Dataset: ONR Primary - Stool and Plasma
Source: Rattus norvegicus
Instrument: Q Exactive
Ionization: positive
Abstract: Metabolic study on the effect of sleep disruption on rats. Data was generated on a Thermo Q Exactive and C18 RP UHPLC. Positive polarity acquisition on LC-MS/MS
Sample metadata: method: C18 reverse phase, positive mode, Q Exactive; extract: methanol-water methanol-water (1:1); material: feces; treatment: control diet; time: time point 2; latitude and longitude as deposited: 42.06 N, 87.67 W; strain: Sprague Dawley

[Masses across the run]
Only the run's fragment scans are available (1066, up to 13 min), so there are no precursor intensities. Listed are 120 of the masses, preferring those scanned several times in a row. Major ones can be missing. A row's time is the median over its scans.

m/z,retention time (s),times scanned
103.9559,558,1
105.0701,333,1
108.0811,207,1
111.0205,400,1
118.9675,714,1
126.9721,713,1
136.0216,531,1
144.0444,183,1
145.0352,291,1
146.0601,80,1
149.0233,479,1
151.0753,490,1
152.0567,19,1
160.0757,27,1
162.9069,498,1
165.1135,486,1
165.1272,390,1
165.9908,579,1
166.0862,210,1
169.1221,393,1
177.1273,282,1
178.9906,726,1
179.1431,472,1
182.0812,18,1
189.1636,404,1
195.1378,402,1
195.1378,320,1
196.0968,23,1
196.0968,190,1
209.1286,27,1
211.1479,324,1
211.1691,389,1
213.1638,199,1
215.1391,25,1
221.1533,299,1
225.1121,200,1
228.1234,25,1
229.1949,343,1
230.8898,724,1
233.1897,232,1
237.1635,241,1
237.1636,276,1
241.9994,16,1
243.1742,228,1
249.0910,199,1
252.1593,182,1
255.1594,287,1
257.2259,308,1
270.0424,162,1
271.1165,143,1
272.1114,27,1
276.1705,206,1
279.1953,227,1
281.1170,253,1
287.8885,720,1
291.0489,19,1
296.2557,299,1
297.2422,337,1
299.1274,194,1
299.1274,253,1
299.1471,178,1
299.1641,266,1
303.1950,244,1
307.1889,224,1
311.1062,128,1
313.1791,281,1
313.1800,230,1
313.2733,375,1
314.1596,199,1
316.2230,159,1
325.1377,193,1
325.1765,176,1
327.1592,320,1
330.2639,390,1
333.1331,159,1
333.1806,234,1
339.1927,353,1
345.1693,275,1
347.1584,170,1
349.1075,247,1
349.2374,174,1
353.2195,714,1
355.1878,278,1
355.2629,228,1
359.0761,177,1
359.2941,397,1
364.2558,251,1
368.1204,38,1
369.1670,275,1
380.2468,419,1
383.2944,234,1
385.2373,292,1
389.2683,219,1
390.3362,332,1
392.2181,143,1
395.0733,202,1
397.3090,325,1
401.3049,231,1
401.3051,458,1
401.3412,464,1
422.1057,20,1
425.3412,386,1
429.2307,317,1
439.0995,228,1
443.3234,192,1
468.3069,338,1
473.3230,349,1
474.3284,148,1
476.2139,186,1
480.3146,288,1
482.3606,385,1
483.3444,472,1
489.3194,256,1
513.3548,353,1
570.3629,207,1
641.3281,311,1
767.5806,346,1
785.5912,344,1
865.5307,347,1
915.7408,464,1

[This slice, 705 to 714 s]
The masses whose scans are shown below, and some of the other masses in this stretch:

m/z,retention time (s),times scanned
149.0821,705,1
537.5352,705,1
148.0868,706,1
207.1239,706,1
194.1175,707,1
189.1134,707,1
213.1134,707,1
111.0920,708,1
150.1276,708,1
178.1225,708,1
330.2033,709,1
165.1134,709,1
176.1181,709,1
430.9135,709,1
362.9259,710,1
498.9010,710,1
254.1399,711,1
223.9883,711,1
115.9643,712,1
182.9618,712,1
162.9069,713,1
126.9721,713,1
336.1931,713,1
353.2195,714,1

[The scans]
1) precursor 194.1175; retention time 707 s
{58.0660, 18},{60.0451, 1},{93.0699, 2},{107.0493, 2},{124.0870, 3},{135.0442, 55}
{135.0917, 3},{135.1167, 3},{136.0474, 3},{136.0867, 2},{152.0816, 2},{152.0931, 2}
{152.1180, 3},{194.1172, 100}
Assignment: Tentatively (4-carboxyphenyl)methyl-trimethylazanium, C[N+](C)(C)Cc1ccc(C(=O)O)cc1 (C11H16NO2, [M]+).
Assigned peaks:
  58.0660 = C3H8N+
  93.0699 = C7H9+
  135.0442 = C8H7O2+ (C3H9N lost)
  135.1167 = C10H15+ (CHNO2 lost)
  194.1172 = precursor
Possible structures for C11H16NO2 [M]+ (probability):
  (4-carboxyphenyl)methyl-trimethylazanium, C[N+](C)(C)Cc1ccc(C(=O)O)cc1: 0.54
  (3-carboxyphenyl)methyl-trimethylazanium, C[N+](C)(C)Cc1cccc(C(=O)O)c1: 0.06
  none of these: 0.40

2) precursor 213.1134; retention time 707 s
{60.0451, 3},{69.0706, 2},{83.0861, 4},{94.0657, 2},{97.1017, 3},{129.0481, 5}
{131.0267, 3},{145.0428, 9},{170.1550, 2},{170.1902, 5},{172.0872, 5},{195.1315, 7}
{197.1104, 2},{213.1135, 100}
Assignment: The ion is C12H13N4+. This ion alone may not settle the call.

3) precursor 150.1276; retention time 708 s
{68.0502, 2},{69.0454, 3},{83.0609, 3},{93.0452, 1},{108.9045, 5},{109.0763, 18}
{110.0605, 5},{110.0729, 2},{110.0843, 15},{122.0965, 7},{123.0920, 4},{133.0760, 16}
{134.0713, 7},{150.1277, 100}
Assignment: The ion is C10H16N+.

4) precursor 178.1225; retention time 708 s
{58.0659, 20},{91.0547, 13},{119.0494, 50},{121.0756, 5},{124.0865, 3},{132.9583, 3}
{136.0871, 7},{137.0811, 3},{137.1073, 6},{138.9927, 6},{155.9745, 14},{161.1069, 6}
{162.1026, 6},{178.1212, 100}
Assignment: Precursor loses C3H9N to 119.0494. Fragments with one fitting formula: 162.1026 C9H12N3+, 137.1073 C8H13N2+, 136.0871 C7H10N3+, 91.0547 C7H7+.

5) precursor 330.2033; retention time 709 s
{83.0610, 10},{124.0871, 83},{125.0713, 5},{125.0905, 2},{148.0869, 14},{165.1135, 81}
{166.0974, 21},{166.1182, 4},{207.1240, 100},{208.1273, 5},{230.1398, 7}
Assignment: Best ion formula, uncertain: C16H24N7O+. This ion alone may not settle the call.
Assigned peaks:
  83.0610 = C4H7N2+
  124.0871 = C6H10N3+
  125.0713 = C6H9N2O+
  148.0869 = C8H10N3+
  165.1135 = C8H13N4+
  166.0974 = C8H12N3O+
  207.1240 = C10H15N4O+
  230.1398 = C12H16N5+

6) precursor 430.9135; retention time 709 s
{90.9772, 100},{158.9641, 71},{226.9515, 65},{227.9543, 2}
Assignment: Likely salt cluster ion.

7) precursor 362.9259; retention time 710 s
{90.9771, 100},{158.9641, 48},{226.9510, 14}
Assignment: Likely salt cluster ion.

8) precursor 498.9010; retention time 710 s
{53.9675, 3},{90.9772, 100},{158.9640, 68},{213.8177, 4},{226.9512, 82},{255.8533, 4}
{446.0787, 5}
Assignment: Likely salt cluster ion.

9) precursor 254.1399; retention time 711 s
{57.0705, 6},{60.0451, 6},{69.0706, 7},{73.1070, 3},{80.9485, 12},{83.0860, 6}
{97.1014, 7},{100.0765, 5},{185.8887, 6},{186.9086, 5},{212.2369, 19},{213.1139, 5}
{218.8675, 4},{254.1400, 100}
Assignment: The ion is C14H16N5+. A better scan would help confirm this.

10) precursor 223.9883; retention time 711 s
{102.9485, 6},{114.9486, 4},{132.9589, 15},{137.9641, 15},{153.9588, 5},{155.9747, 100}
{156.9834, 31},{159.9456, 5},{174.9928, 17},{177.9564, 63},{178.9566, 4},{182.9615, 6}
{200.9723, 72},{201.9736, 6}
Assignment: Likely inorganic or metal-containing ion.

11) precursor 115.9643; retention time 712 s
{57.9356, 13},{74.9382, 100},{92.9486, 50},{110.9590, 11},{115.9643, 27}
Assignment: Likely inorganic or metal-containing ion.

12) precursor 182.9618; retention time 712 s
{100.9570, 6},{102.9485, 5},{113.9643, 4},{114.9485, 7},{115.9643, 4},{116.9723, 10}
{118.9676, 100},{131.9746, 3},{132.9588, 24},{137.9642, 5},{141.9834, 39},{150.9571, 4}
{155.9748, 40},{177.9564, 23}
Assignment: Likely inorganic or metal-containing ion.

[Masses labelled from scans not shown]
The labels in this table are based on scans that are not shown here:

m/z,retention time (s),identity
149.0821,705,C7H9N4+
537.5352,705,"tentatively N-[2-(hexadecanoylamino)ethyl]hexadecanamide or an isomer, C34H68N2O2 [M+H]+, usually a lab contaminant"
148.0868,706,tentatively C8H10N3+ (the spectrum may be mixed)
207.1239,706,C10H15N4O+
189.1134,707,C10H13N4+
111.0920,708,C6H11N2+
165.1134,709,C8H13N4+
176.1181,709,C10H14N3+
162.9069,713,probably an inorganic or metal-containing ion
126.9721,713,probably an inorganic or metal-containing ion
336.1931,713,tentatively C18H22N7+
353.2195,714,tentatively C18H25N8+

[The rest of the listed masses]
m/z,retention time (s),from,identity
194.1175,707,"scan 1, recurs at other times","tentatively (4-carboxyphenyl)methyl-trimethylazanium, C11H16NO2 [M]+, usually a lab contaminant (perhaps background, or a peak's tail)"
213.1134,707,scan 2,probably C12H13N4+
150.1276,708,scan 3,probably C10H16N+
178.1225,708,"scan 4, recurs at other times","no label (perhaps background, or a peak's tail)"
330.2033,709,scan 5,tentatively C16H24N7O+
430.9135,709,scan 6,probably a salt cluster ion
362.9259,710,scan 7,probably a salt cluster ion
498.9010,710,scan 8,probably a salt cluster ion
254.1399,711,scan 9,probably C14H16N5+
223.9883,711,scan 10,probably an inorganic or metal-containing ion
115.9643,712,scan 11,probably an inorganic or metal-containing ion
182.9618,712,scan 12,probably an inorganic or metal-containing ion